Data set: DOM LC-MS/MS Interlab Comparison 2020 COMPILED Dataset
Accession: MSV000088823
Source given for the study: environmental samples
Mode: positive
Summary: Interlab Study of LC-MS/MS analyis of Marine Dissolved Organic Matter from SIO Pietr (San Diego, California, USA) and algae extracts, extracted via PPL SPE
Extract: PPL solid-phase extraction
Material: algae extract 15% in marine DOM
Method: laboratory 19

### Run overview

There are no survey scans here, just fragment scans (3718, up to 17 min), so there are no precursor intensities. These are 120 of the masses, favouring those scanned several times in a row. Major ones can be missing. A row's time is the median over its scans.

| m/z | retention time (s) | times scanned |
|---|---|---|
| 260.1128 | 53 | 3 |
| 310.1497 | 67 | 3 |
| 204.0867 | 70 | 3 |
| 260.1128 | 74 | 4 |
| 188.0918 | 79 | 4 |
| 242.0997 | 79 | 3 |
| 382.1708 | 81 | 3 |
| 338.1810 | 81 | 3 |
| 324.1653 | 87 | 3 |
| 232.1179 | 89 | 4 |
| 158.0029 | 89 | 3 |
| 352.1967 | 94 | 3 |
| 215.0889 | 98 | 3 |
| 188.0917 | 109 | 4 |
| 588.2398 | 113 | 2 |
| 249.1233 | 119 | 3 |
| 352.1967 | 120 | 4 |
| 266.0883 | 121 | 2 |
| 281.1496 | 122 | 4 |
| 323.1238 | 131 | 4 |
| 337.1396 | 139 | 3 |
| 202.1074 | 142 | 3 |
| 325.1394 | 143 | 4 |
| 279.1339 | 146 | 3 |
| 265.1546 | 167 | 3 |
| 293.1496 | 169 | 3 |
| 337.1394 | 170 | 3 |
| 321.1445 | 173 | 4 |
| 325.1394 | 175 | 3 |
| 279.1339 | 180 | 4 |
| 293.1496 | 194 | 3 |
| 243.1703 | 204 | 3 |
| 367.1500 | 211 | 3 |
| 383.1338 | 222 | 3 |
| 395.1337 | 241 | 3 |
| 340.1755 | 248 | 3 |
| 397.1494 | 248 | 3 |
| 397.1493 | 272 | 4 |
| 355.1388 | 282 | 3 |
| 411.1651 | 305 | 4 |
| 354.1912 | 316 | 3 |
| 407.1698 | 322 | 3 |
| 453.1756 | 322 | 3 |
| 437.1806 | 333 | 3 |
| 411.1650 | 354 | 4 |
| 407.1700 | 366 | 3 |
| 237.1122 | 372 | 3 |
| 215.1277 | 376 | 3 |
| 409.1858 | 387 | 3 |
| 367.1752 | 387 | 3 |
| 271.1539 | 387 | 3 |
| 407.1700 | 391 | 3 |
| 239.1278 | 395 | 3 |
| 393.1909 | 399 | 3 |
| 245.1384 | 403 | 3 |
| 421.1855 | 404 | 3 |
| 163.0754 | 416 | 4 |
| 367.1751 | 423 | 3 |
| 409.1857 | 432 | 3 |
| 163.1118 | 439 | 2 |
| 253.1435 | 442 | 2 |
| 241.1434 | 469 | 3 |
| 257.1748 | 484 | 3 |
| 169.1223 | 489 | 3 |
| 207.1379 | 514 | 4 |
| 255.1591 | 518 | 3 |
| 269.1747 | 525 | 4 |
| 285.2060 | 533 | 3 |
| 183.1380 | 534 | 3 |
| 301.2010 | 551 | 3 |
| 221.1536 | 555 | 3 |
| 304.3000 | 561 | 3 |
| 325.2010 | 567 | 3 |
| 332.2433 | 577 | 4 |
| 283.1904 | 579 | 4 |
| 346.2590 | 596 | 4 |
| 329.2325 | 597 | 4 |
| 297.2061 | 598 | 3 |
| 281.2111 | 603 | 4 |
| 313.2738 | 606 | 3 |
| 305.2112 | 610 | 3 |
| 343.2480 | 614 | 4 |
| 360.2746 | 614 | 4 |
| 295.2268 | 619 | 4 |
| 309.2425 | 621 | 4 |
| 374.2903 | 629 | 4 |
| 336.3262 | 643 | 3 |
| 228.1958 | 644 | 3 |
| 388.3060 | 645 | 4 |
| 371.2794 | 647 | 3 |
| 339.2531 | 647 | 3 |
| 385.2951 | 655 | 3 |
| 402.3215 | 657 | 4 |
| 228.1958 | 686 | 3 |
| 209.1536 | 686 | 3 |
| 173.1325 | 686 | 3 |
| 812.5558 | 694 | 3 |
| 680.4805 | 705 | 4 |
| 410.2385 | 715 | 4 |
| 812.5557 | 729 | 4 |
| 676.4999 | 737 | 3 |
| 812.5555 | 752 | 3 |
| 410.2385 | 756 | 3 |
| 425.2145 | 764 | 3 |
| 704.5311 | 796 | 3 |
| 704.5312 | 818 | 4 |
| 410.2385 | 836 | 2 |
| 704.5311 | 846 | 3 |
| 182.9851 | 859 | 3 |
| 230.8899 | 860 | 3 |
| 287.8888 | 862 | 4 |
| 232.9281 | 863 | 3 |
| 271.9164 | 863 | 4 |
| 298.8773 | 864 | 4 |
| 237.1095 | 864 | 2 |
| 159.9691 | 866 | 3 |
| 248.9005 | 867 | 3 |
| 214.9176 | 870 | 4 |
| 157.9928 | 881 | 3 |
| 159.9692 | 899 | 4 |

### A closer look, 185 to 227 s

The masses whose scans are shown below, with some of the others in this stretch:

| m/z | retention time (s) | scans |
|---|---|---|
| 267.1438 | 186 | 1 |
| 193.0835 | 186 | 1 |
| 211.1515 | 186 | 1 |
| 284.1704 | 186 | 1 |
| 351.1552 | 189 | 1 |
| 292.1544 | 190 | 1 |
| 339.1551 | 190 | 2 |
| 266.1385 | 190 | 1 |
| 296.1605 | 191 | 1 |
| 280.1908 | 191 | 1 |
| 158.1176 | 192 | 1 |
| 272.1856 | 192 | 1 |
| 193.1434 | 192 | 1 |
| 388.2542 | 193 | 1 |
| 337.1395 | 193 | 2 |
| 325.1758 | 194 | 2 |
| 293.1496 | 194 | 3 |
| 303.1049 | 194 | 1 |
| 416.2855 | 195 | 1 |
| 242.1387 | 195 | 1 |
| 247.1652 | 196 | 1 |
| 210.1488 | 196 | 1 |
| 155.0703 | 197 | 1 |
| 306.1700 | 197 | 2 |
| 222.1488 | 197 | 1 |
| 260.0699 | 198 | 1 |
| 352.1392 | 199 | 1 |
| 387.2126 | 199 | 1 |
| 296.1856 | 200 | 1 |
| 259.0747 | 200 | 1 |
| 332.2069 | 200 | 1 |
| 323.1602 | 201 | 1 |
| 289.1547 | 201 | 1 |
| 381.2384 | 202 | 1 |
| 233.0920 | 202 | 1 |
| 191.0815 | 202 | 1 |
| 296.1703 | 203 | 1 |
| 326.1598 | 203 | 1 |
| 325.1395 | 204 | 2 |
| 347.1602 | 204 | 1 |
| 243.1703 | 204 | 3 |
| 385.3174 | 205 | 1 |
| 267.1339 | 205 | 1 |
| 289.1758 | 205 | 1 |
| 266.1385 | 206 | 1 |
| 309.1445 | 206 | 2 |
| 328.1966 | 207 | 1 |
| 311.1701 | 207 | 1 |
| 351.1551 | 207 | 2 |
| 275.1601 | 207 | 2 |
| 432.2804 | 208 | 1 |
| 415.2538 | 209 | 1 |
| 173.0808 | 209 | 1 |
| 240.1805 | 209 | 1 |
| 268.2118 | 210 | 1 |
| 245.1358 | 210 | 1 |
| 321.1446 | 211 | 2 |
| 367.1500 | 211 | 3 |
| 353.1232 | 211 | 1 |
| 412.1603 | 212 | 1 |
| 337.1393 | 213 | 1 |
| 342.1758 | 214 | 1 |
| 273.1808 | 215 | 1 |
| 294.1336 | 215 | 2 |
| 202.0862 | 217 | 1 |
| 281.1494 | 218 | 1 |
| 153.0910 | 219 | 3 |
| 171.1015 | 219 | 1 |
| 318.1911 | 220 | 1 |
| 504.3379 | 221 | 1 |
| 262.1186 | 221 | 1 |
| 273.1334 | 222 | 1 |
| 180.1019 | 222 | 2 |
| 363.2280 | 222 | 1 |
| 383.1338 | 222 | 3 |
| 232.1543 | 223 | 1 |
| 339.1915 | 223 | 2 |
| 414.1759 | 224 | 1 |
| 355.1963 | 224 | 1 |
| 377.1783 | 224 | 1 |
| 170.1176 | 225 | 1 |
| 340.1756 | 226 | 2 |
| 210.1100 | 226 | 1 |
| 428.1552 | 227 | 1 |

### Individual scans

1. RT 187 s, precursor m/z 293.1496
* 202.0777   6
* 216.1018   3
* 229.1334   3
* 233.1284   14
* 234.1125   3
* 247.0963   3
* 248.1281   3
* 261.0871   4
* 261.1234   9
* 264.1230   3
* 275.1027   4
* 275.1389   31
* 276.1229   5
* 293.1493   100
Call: The ion is C15H21N2O4+. (p = 1.00).
Assigned peaks: m/z 216.1018 C13H14NO2+; m/z 229.1334 C14H17N2O+; m/z 233.1284 C13H17N2O2+; m/z 234.1125 C13H16NO3+; m/z 247.0963 C14H15O4+; m/z 248.1281 C14H18NO3+; m/z 261.1234 C14H17N2O3+; m/z 264.1230 C14H18NO4+; m/z 275.1389 C15H19N2O3+; m/z 276.1229 C15H18NO4+; m/z 293.1493 C15H21N2O4+ precursor

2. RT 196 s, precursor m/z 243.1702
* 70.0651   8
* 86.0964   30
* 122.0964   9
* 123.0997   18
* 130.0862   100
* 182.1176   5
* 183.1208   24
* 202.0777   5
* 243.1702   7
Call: Likely formula C12H22N2O3 ([M+H]+, ion C12H23N2O3+). (p = 0.97). Likely class: Carboxylic acids and derivatives.
Chance of each structure for C12H22N2O3 [M+H]+: CCC(C)C(N)C(=O)N1CCCC1C(=O)OC (in silico): 0.13; not listed: 0.87
Assigned peaks: m/z 70.0651 C4H8N+; m/z 86.0964 C5H12N+; m/z 122.0964 C8H12N+; m/z 130.0862 C6H12NO2+; m/z 182.1176 C10H16NO2+; m/z 243.1702 C12H23N2O3+ precursor

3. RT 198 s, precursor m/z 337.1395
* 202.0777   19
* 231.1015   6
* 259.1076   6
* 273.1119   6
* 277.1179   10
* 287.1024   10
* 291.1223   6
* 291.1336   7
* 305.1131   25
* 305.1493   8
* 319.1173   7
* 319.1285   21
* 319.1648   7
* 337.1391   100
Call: Best ion formula, uncertain: C16H21N2O6+. (p = 0.75).
Assigned peaks: m/z 231.1015 C14H15O3+; m/z 259.1076 C14H15N2O3+; m/z 277.1179 C14H17N2O4+; m/z 287.1024 C15H15N2O4+; m/z 291.1336 C15H19N2O4+; m/z 305.1131 C15H17N2O5+; m/z 319.1285 C16H19N2O5+; m/z 337.1391 C16H21N2O6+ precursor

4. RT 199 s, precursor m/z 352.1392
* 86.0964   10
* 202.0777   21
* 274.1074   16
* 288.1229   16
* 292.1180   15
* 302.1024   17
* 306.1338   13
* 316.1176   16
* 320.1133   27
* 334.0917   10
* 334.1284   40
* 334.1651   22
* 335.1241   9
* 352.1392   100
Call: Likely formula C17H21NO7 ([M+H]+, ion C17H22NO7+). (p = 0.83).
Assigned peaks: m/z 86.0964 C5H12N+; m/z 274.1074 C15H16NO4+; m/z 288.1229 C16H18NO4+; m/z 292.1180 C15H18NO5+; m/z 302.1024 C16H16NO5+; m/z 306.1338 C16H20NO5+; m/z 316.1176 C17H18NO5+; m/z 320.1133 C16H18NO6+; m/z 334.1284 C17H20NO6+; m/z 352.1392 C17H22NO7+ precursor

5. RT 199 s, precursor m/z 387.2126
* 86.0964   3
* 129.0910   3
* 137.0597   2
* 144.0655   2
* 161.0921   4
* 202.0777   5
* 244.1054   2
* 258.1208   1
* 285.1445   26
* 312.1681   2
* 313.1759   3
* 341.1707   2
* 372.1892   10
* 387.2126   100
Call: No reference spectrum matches. Formula candidates: C18H31N2O7+ 0.70. If C18H31N2O7+: assigned product ions: 341.1707 C16H25N2O6+, 313.1759 C15H25N2O5+, 285.1445 C13H21N2O5+, 161.0921 C6H13N2O3+, 144.0655 C6H10NO3+, 137.0597 C8H9O2+, 129.0910 C7H13O2+, 86.0964 C5H12N+.

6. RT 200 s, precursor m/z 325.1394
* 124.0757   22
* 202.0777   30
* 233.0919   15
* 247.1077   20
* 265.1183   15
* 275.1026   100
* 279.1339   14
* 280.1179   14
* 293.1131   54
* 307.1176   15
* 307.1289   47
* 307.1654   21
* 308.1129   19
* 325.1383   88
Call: The ion is C15H21N2O6+. (p = 1.00).
Assigned peaks: m/z 124.0757 C7H10NO+; m/z 233.0919 C12H13N2O3+; m/z 247.1077 C13H15N2O3+; m/z 265.1183 C13H17N2O4+; m/z 275.1026 C14H15N2O4+; m/z 279.1339 C14H19N2O4+; m/z 280.1179 C14H18NO5+; m/z 293.1131 C14H17N2O5+; m/z 307.1289 C15H19N2O5+; m/z 308.1129 C15H18NO6+; m/z 325.1383 C15H21N2O6+ precursor

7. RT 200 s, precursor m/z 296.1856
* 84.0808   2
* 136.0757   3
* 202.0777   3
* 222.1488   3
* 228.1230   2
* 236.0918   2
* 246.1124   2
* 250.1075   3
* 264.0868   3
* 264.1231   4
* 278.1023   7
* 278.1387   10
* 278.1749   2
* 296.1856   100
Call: The ion is C16H26NO4+. This scan alone may not settle the call.

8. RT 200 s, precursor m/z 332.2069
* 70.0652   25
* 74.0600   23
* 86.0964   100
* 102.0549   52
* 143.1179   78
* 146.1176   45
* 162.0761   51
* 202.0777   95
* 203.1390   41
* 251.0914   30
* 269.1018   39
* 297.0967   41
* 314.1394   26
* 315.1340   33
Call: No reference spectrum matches. No formula scored well. Fragments with one fitting formula: 162.0761 C6H12NO4+, 146.1176 C7H16NO2+, 143.1179 C7H15N2O+, 102.0549 C4H8NO2+, 86.0964 C5H12N+, 74.0600 C3H8NO+, 70.0652 C4H8N+.

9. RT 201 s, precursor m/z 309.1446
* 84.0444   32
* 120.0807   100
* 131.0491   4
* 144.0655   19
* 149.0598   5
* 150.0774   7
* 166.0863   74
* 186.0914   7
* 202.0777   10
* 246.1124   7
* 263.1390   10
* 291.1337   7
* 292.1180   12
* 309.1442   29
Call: Likely formula C15H20N2O5 ([M+H]+, ion C15H21N2O5+). (p = 0.98). Likely class: Carboxylic acids and derivatives.
Chance of each structure for C15H20N2O5 [M+H]+: COC(=O)C(N)CCC(=O)NC(Cc1ccccc1)C(=O)O (in silico): 0.16; not listed: 0.84
Assigned peaks: m/z 84.0444 C4H6NO+; m/z 120.0807 C8H10N+; m/z 131.0491 C9H7O+; m/z 144.0655 C6H10NO3+; m/z 149.0598 C9H9O2+; m/z 166.0863 C9H12NO2+; m/z 186.0914 C12H12NO+; m/z 246.1124 C14H16NO3+; m/z 263.1390 C14H19N2O3+; m/z 291.1337 C15H19N2O4+; m/z 292.1180 C15H18NO5+; m/z 309.1442 C15H21N2O5+ precursor

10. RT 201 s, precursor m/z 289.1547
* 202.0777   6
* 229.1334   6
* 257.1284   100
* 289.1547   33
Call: [M+H]+ of C16H20N2O3; a weak lead is COC(=O)c1ccc(C)cc1C1=NC(C)(C(C)C)C(=O)N1 or something close to it. (p = 0.66).
Chance of each structure for C16H20N2O3 [M+H]+: COC(=O)c1ccc(C)cc1C1=NC(C)(C(C)C)C(=O)N1: 0.33; Imazamethabenz methyl (meta), COC(=O)c1cc(C)ccc1C1=NC(C)(C(C)C)C(=O)N1: 0.16; Rollipyrrole, C=CC1=C(C)C(=O)NC1(C=C1NC(=O)C(CC)=C1C)OC: 0.06; CCC1=C(C)C(=O)NC1=Cc1[nH]c(C)c(C(=O)OC)c1C: 0.04; not listed: 0.41
Assigned peaks: m/z 229.1334 C14H17N2O+; m/z 257.1284 C15H17N2O2+; m/z 289.1547 C16H21N2O3+ precursor

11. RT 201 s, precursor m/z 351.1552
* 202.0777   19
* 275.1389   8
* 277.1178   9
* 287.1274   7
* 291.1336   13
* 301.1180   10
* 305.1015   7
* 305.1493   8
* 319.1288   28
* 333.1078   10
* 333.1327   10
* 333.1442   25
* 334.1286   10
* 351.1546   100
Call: The ion is C17H23N2O6+. (p = 0.99).
Assigned peaks: m/z 275.1389 C15H19N2O3+; m/z 277.1178 C14H17N2O4+; m/z 291.1336 C15H19N2O4+; m/z 301.1180 C16H17N2O4+; m/z 305.1015 C16H17O6+; m/z 305.1493 C16H21N2O4+; m/z 319.1288 C16H19N2O5+; m/z 333.1442 C17H21N2O5+; m/z 334.1286 C17H20NO6+; m/z 351.1546 C17H23N2O6+ precursor

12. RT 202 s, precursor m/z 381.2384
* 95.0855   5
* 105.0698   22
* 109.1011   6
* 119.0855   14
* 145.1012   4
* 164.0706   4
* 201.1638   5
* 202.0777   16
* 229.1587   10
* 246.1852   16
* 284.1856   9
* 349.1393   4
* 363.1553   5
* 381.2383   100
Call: Best ion formula, uncertain: C20H33N2O5+. Another ion of the same compound would help confirm this. (p = 0.53).
Assigned peaks: m/z 95.0855 C7H11+; m/z 105.0698 C8H9+; m/z 109.1011 C8H13+; m/z 119.0855 C9H11+; m/z 145.1012 C11H13+; m/z 164.0706 C9H10NO2+; m/z 201.1638 C15H21+; m/z 229.1587 C16H21O+; m/z 246.1852 C16H24NO+; m/z 284.1856 C15H26NO4+; m/z 381.2383 C20H33N2O5+ precursor

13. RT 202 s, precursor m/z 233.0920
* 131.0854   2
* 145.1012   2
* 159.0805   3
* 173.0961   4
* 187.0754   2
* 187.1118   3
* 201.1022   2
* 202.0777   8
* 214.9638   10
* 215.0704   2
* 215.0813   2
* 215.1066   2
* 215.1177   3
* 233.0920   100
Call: The ion is C12H13N2O3+. This scan alone may not settle the call.

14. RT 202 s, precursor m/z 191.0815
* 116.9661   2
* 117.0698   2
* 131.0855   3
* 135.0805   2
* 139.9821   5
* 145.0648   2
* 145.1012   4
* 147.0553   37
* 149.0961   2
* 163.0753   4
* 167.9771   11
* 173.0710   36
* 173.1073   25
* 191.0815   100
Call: Likely formula C10H10N2O2 ([M+H]+, ion C10H11N2O2+). (p = 0.85).
Chance of each structure for C10H10N2O2 [M+H]+: 3-(2-Hydroxyethyl)quinazolin-4(3H)-one, O=c1c2ccccc2ncn1CCO: 0.10; 2-[(1S)-1-hydroxyethyl]-1H-quinazolin-4-one, CC(O)c1nc(O)c2ccccc2n1: 0.05; not listed: 0.85
Assigned peaks: m/z 117.0698 C9H9+; m/z 135.0805 C9H11O+; m/z 147.0553 C8H7N2O+; m/z 173.0710 C10H9N2O+; m/z 191.0815 C10H11N2O2+ precursor

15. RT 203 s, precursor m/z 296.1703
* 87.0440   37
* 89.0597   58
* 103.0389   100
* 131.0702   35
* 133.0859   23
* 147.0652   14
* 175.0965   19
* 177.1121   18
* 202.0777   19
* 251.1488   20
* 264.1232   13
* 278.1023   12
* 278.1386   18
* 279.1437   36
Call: [M+NH4]+ of C12H22O7; best candidate, uncertain: 1,4,7,10,13,16-hexaoxacyclooctadecan-2-one, O=C1COCCOCCOCCOCCOCCO1. (p = 0.63).
Chance of each structure for C12H22O7 [M+NH4]+: 1,4,7,10,13,16-hexaoxacyclooctadecan-2-one, O=C1COCCOCCOCCOCCOCCO1: 0.63; not listed: 0.37
Assigned peaks: m/z 87.0440 C4H7O2+; m/z 89.0597 C4H9O2+; m/z 103.0389 C4H7O3+; m/z 131.0702 C6H11O3+; m/z 133.0859 C6H13O3+; m/z 147.0652 C6H11O4+; m/z 175.0965 C8H15O4+; m/z 177.1121 C8H17O4+; m/z 251.1488 C11H23O6+; m/z 279.1437 C12H23O7+

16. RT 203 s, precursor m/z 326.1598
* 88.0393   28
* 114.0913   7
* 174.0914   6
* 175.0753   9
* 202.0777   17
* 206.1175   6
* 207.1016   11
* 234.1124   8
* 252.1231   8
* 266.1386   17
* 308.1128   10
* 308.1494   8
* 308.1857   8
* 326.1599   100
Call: The ion is C16H24NO6+. (p = 0.91).
Assigned peaks: m/z 88.0393 C3H6NO2+; m/z 114.0913 C6H12NO+; m/z 174.0914 C11H12NO+; m/z 175.0753 C11H11O2+; m/z 206.1175 C12H16NO2+; m/z 207.1016 C12H15O3+; m/z 234.1124 C13H16NO3+; m/z 252.1231 C13H18NO4+; m/z 266.1386 C14H20NO4+; m/z 308.1494 C16H22NO5+; m/z 326.1599 C16H24NO6+ precursor

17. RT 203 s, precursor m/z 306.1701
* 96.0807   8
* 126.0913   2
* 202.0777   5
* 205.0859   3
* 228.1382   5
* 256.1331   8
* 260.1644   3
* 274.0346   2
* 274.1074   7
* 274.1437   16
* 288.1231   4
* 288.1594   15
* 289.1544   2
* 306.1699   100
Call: Likely formula C17H23NO4 ([M+H]+, ion C17H24NO4+). (p = 0.86).
Assigned peaks: m/z 96.0807 C6H10N+; m/z 126.0913 C7H12NO+; m/z 205.0859 C12H13O3+; m/z 228.1382 C15H18NO+; m/z 256.1331 C16H18NO2+; m/z 260.1644 C16H22NO2+; m/z 274.1437 C16H20NO3+; m/z 288.1594 C17H22NO3+; m/z 306.1699 C17H24NO4+ precursor

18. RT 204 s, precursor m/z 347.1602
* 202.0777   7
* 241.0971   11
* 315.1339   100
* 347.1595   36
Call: [M+H]+ of C18H22N2O5; a weak lead is COc1cc(-c2nc3c(n2O)C(=O)CC(C)(C)C3)cc(OC)c1OC or something close to it. (p = 0.52).
Assigned peaks: m/z 241.0971 C14H13N2O2+; m/z 315.1339 C17H19N2O4+; m/z 347.1595 C18H23N2O5+ precursor

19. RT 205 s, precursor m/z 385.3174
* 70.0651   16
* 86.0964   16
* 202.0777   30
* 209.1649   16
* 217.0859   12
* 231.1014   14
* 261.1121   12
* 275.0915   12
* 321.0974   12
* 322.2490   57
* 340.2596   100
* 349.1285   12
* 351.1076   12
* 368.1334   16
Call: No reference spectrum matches. No formula scored well. Mass differences fit C2H7N to 340.2596. Fragments with one fitting formula: 86.0964 C5H12N+, 70.0651 C4H8N+.

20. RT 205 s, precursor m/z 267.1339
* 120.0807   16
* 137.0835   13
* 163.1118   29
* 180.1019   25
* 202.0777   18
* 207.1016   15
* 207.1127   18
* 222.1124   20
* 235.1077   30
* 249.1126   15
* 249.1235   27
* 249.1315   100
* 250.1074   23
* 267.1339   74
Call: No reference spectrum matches. No formula scored well. Mass differences fit NH3 to 250.1074, H2O to 249.1235, CH4O to 235.1077, CH3NO to 222.1124. Fragments with one fitting formula: 163.1118 C11H15O+, 120.0807 C8H10N+.

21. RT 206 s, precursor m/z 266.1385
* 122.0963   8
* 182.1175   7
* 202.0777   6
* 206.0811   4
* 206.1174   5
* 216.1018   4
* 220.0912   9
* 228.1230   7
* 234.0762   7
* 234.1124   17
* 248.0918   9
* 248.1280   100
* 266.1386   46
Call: The ion is C14H20NO4+. (p = 1.00).
Assigned peaks: m/z 122.0963 C8H12N+; m/z 182.1175 C10H16NO2+; m/z 206.0811 C11H12NO3+; m/z 206.1174 C12H16NO2+; m/z 216.1018 C13H14NO2+; m/z 228.1230 C11H18NO4+; m/z 234.1124 C13H16NO3+; m/z 248.1280 C14H18NO3+; m/z 266.1386 C14H20NO4+ precursor

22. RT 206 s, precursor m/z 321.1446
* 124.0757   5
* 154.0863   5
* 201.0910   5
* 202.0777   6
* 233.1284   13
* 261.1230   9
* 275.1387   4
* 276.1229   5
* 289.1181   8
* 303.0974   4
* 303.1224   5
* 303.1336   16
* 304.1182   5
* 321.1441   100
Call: The ion is C16H21N2O5+. (p = 0.99).
Assigned peaks: m/z 124.0757 C7H10NO+; m/z 154.0863 C8H12NO2+; m/z 201.0910 C13H13O2+; m/z 233.1284 C13H17N2O2+; m/z 261.1230 C14H17N2O3+; m/z 275.1387 C15H19N2O3+; m/z 276.1229 C15H18NO4+; m/z 289.1181 C15H17N2O4+; m/z 303.1336 C16H19N2O4+; m/z 304.1182 C16H18NO5+; m/z 321.1441 C16H21N2O5+ precursor

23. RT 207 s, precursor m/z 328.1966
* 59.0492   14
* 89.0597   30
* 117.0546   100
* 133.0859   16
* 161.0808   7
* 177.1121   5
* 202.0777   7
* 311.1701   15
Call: Likely COC(=O)COCCOCCOCCOCCOCCO (C13H26O8, [M+NH4]+). (p = 0.72).
Chance of each structure for C13H26O8 [M+NH4]+: COC(=O)COCCOCCOCCOCCOCCO: 0.72; not listed: 0.28
Assigned peaks: m/z 59.0492 C3H7O+; m/z 89.0597 C4H9O2+ (*CCOCCO); m/z 117.0546 C5H9O3+; m/z 133.0859 C6H13O3+ (*CCOCCOCCO); m/z 161.0808 C7H13O4+; m/z 177.1121 C8H17O4+ (*CCOCCOCCOCCO); m/z 311.1701 C13H27O8+

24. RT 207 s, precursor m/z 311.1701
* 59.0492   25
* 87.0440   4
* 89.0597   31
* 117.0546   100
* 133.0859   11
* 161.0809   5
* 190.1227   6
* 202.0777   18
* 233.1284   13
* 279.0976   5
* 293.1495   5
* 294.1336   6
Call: Appears at about the same time as scan 23, and together they fit one molecule, C13H26O8, as [M+NH4]+ there and [M+H]+ here. The ion is then C13H27O8+.
Chance of each structure for C13H26O8 [M+H]+: COC(=O)COCCOCCOCCOCCOCCO: 0.18; not listed: 0.82
Assigned peaks: m/z 59.0492 C3H7O+; m/z 87.0440 C4H7O2+; m/z 89.0597 C4H9O2+; m/z 117.0546 C5H9O3+; m/z 133.0859 C6H13O3+; m/z 161.0809 C7H13O4+

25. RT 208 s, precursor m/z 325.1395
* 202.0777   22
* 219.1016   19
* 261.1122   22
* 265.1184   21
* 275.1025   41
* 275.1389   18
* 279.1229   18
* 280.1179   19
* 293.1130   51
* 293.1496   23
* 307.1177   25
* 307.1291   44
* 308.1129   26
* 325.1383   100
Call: The ion is C15H21N2O6+. (p = 1.00).
Assigned peaks: m/z 219.1016 C13H15O3+; m/z 265.1184 C13H17N2O4+; m/z 275.1025 C14H15N2O4+; m/z 280.1179 C14H18NO5+; m/z 293.1130 C14H17N2O5+; m/z 307.1291 C15H19N2O5+; m/z 308.1129 C15H18NO6+; m/z 325.1383 C15H21N2O6+ precursor

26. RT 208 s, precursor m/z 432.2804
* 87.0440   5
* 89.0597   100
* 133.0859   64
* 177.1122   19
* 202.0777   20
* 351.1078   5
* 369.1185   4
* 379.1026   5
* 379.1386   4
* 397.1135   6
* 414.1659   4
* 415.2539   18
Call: Likely Nonaethylene glycol, OCCOCCOCCOCCOCCOCCOCCOCCOCCO (C18H38O10, [M+NH4]+). (p = 0.84). Likely class: Organooxygen compounds.
Chance of each structure for C18H38O10 [M+NH4]+: Nonaethylene glycol, OCCOCCOCCOCCOCCOCCOCCOCCOCCO: 0.84; not listed: 0.16
Assigned peaks: m/z 87.0440 C4H7O2+; m/z 89.0597 C4H9O2+ (*CCOCCO); m/z 133.0859 C6H13O3+ (*CCOCCOCCO); m/z 177.1122 C8H17O4+ (*CCOCCOCCOCCO); m/z 415.2539 C18H39O10+

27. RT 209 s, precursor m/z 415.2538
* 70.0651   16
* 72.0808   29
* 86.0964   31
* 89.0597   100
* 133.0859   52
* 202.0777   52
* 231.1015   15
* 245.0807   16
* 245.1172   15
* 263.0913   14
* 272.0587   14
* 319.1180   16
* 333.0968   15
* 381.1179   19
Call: Appears at about the same time as scan 26, and together they fit one molecule, C18H38O10, as [M+NH4]+ there and [M+H]+ here. From this scan alone: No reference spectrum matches. No formula scored well. Fragments with one fitting formula: 133.0859 C6H13O3+, 89.0597 C4H9O2+, 86.0964 C5H12N+, 72.0808 C4H10N+, 70.0651 C4H8N+.

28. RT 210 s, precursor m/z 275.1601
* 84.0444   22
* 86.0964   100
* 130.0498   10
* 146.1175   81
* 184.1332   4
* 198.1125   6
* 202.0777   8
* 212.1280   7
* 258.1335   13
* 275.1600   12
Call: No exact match. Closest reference: gamma-Glutamylleucine, CC(C)CC(NC(=O)CCC(N)C(=O)O)C(=O)O ([M+H]+ 261.1445), shifted by +14.0157 (+CH2). Ion C12H23N2O5+, neutral C12H22N2O5. Most simply one more CH2 (methylated form or homolog), position undetermined.
Assigned peaks: m/z 84.0444 C4H6NO+; m/z 86.0964 C5H12N+; m/z 130.0498 C5H8NO3+; m/z 146.1175 C7H16NO2+; m/z 184.1332 C10H18NO2+; m/z 198.1125 C10H16NO3+; m/z 212.1280 C11H18NO3+; m/z 258.1335 C12H20NO5+; m/z 275.1600 C12H23N2O5+ precursor

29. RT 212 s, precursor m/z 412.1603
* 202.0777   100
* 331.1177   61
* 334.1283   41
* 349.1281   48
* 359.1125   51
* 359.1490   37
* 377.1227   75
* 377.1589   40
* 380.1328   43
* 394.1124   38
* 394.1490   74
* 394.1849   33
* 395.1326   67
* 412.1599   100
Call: The ion is C19H26NO9+. (p = 1.00).
Assigned peaks: m/z 331.1177 C18H19O6+; m/z 334.1283 C17H20NO6+; m/z 349.1281 C18H21O7+; m/z 359.1125 C19H19O7+; m/z 377.1227 C19H21O8+; m/z 380.1328 C18H22NO8+; m/z 394.1490 C19H24NO8+; m/z 395.1326 C19H23O9+; m/z 412.1599 C19H26NO9+ precursor

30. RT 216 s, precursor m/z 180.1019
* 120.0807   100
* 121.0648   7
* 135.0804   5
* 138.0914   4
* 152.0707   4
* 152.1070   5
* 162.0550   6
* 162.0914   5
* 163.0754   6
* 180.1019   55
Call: The ion is C10H14NO2+. (p = 1.00).
Assigned peaks: m/z 120.0807 C8H10N+; m/z 121.0648 C8H9O+; m/z 135.0804 C9H11O+; m/z 138.0914 C8H12NO+; m/z 152.0707 C8H10NO2+; m/z 152.1070 C9H14NO+; m/z 162.0914 C10H12NO+; m/z 163.0754 C10H11O2+; m/z 180.1019 C10H14NO2+ precursor

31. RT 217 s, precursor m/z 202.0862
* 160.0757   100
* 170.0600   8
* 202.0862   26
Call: The ion is C12H12NO2+. (p = 1.00). Likely class: Indoles and derivatives.
Assigned peaks: m/z 160.0757 C10H10NO+; m/z 170.0600 C11H8NO+

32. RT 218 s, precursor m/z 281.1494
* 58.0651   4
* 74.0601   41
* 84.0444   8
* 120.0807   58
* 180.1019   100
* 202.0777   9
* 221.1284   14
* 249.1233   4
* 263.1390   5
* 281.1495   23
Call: Likely formula C14H20N2O4 ([M+H]+, ion C14H21N2O4+). (p = 0.97). Likely class: Carboxylic acids and derivatives.
Chance of each structure for C14H20N2O4 [M+H]+: COC(=O)C(Cc1ccccc1)NC(=O)C(N)C(C)O (in silico): 0.21; not listed: 0.79
Assigned peaks: m/z 58.0651 C3H8N+; m/z 74.0601 C3H8NO+; m/z 84.0444 C4H6NO+; m/z 120.0807 C8H10N+; m/z 180.1019 C10H14NO2+; m/z 221.1284 C12H17N2O2+; m/z 249.1233 C13H17N2O3+; m/z 263.1390 C14H19N2O3+; m/z 281.1495 C14H21N2O4+ precursor

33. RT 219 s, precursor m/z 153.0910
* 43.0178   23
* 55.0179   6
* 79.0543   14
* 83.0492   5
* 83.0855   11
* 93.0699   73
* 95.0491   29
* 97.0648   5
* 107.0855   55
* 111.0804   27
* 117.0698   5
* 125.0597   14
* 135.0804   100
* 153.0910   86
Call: The ion is C9H13O2+. (p = 1.00).
Assigned peaks: m/z 43.0178 C2H3O+; m/z 55.0179 C3H3O+; m/z 79.0543 C6H7+; m/z 83.0492 C5H7O+; m/z 83.0855 C6H11+; m/z 93.0699 C7H9+; m/z 95.0491 C6H7O+; m/z 97.0648 C6H9O+; m/z 107.0855 C8H11+; m/z 111.0804 C7H11O+; m/z 117.0698 C9H9+; m/z 125.0597 C7H9O2+; m/z 135.0804 C9H11O+; m/z 153.0910 C9H13O2+ precursor

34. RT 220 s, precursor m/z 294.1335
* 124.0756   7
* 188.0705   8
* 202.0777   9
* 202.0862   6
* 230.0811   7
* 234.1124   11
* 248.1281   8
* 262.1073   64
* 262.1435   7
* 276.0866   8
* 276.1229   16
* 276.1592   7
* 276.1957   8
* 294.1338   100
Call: The ion is C15H20NO5+. (p = 0.98).
Assigned peaks: m/z 124.0756 C7H10NO+; m/z 188.0705 C11H10NO2+; m/z 230.0811 C13H12NO3+; m/z 234.1124 C13H16NO3+; m/z 248.1281 C14H18NO3+; m/z 262.1073 C14H16NO4+; m/z 276.1229 C15H18NO4+; m/z 294.1338 C15H20NO5+ precursor

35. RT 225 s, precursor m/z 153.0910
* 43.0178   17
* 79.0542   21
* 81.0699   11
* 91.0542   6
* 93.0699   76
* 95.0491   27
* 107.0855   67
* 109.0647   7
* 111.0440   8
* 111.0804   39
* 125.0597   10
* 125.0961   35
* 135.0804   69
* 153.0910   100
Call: The ion is C9H13O2+. (p = 1.00).
Assigned peaks: m/z 43.0178 C2H3O+; m/z 79.0542 C6H7+; m/z 81.0699 C6H9+; m/z 91.0542 C7H7+; m/z 93.0699 C7H9+; m/z 95.0491 C6H7O+; m/z 107.0855 C8H11+; m/z 109.0647 C7H9O+; m/z 111.0440 C6H7O2+; m/z 111.0804 C7H11O+; m/z 125.0597 C7H9O2+; m/z 125.0961 C8H13O+; m/z 135.0804 C9H11O+; m/z 153.0910 C9H13O2+ precursor

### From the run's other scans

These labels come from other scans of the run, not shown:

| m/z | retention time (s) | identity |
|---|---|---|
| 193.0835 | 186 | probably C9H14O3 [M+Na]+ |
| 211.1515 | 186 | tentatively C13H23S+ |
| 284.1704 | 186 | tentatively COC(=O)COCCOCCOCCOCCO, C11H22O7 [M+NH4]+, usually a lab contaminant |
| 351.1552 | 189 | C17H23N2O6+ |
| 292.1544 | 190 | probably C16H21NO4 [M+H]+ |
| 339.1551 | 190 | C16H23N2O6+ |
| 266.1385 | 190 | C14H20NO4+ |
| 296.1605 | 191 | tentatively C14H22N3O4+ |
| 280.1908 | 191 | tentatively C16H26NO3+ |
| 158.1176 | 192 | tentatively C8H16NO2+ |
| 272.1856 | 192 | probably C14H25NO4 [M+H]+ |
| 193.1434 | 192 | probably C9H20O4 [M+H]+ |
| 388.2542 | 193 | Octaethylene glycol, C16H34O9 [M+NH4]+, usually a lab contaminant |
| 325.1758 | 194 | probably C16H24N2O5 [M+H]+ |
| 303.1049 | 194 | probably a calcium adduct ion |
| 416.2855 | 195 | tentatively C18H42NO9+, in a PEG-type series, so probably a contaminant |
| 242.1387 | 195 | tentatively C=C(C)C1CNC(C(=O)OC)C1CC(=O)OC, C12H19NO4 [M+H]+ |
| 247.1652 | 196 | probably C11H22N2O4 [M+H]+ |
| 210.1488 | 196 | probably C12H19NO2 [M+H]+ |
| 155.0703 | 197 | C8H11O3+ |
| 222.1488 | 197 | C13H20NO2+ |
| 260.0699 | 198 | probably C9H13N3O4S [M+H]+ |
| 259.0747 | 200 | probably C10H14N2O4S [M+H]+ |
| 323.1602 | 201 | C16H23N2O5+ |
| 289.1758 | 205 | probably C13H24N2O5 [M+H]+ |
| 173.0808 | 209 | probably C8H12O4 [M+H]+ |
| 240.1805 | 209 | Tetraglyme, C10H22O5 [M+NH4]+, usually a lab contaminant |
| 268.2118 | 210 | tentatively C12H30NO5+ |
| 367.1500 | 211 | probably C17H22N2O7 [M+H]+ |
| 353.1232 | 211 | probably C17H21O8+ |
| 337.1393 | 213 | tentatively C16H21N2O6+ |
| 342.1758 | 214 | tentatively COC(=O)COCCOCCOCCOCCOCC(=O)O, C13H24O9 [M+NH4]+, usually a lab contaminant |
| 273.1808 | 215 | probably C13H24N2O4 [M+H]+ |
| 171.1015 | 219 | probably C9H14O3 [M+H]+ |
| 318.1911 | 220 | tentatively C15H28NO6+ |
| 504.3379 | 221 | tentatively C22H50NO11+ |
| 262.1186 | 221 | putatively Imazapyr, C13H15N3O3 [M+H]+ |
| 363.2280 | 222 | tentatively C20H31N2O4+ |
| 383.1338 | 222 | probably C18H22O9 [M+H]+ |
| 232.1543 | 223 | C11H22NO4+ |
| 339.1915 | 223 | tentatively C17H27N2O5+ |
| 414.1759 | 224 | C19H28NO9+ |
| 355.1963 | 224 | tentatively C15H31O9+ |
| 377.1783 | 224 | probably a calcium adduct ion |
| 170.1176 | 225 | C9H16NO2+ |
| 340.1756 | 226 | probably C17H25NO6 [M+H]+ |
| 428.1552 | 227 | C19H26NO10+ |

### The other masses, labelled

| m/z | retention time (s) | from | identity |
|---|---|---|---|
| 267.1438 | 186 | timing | probably [M+H]+ of the molecule that gives 284.1704 (tentatively COC(=O)COCCOCCOCCOCCO), usually a lab contaminant |
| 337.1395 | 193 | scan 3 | tentatively C16H21N2O6+ |
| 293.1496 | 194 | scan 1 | C15H21N2O4+ |
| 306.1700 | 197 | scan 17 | probably C17H23NO4 [M+H]+ |
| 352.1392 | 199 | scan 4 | probably C17H21NO7 [M+H]+ |
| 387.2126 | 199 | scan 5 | unlabelled |
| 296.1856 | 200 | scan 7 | probably C16H26NO4+ |
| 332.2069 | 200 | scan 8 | unlabelled |
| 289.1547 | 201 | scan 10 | tentatively COC(=O)c1ccc(C)cc1C1=NC(C)(C(C)C)C(=O)N1 or an isomer, C16H20N2O3 [M+H]+ |
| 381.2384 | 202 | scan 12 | tentatively C20H33N2O5+ |
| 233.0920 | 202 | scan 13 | probably C12H13N2O3+ |
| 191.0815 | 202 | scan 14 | probably C10H10N2O2 [M+H]+ |
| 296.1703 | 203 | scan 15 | tentatively 1,4,7,10,13,16-hexaoxacyclooctadecan-2-one, C12H22O7 [M+NH4]+, usually a lab contaminant |
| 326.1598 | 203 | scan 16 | C16H24NO6+ |
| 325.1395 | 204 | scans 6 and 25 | C15H21N2O6+ |
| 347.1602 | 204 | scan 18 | tentatively COc1cc(-c2nc3c(n2O)C(=O)CC(C)(C)C3)cc(OC)c1OC or an isomer, C18H22N2O5 [M+H]+ |
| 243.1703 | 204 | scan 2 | probably C12H22N2O3 [M+H]+ |
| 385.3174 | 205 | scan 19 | unlabelled |
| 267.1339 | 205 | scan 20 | unlabelled |
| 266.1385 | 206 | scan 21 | C14H20NO4+ |
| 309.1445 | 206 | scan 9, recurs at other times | probably C15H20N2O5 [M+H]+ (perhaps background, or a peak's tail) |
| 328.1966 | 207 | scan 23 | likely COC(=O)COCCOCCOCCOCCOCCO, C13H26O8 [M+NH4]+, usually a lab contaminant |
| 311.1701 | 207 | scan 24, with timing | probably [M+H]+ of the molecule that gives 328.1966 (likely COC(=O)COCCOCCOCCOCCOCCO), usually a lab contaminant |
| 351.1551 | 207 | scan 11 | C17H23N2O6+ |
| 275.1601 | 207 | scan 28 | probably C12H22N2O5 [M+H]+ |
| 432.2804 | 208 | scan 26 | likely Nonaethylene glycol, C18H38O10 [M+NH4]+, usually a lab contaminant |
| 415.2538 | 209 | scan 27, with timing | probably [M+H]+ of the molecule that gives 432.2804 (likely Nonaethylene glycol), usually a lab contaminant |
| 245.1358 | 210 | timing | probably [M+Na]+ of the molecule that gives 240.1805 (Tetraglyme), usually a lab contaminant |
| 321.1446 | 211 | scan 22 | C16H21N2O5+ |
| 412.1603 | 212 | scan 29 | C19H26NO9+ |
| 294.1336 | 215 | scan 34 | C15H20NO5+ |
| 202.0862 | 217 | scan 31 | C12H12NO2+ |
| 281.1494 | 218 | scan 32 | probably C14H20N2O4 [M+H]+ |
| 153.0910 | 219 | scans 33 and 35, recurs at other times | C9H13O2+ (perhaps background, or a peak's tail) |
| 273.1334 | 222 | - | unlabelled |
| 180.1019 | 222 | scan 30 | C10H14NO2+ |
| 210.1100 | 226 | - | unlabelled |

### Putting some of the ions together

- At 186 s, 2 masses probably come from one molecule, tentatively COC(=O)COCCOCCOCCOCCO (C11H22O7), usually a lab contaminant: 284.1704 [M+NH4]+ and 267.1438 [M+H]+.
- At 207 s, 2 masses probably come from one molecule, likely COC(=O)COCCOCCOCCOCCOCCO (C13H26O8), usually a lab contaminant: 328.1966 [M+NH4]+ and 311.1701 [M+H]+.
- At 208 s, 2 masses probably come from one molecule, likely Nonaethylene glycol (C18H38O10), usually a lab contaminant: 432.2804 [M+NH4]+ and 415.2538 [M+H]+.
- At 209 s, 2 masses probably come from one molecule, Tetraglyme (C10H22O5), usually a lab contaminant: 240.1805 [M+NH4]+ and 245.1358 [M+Na]+.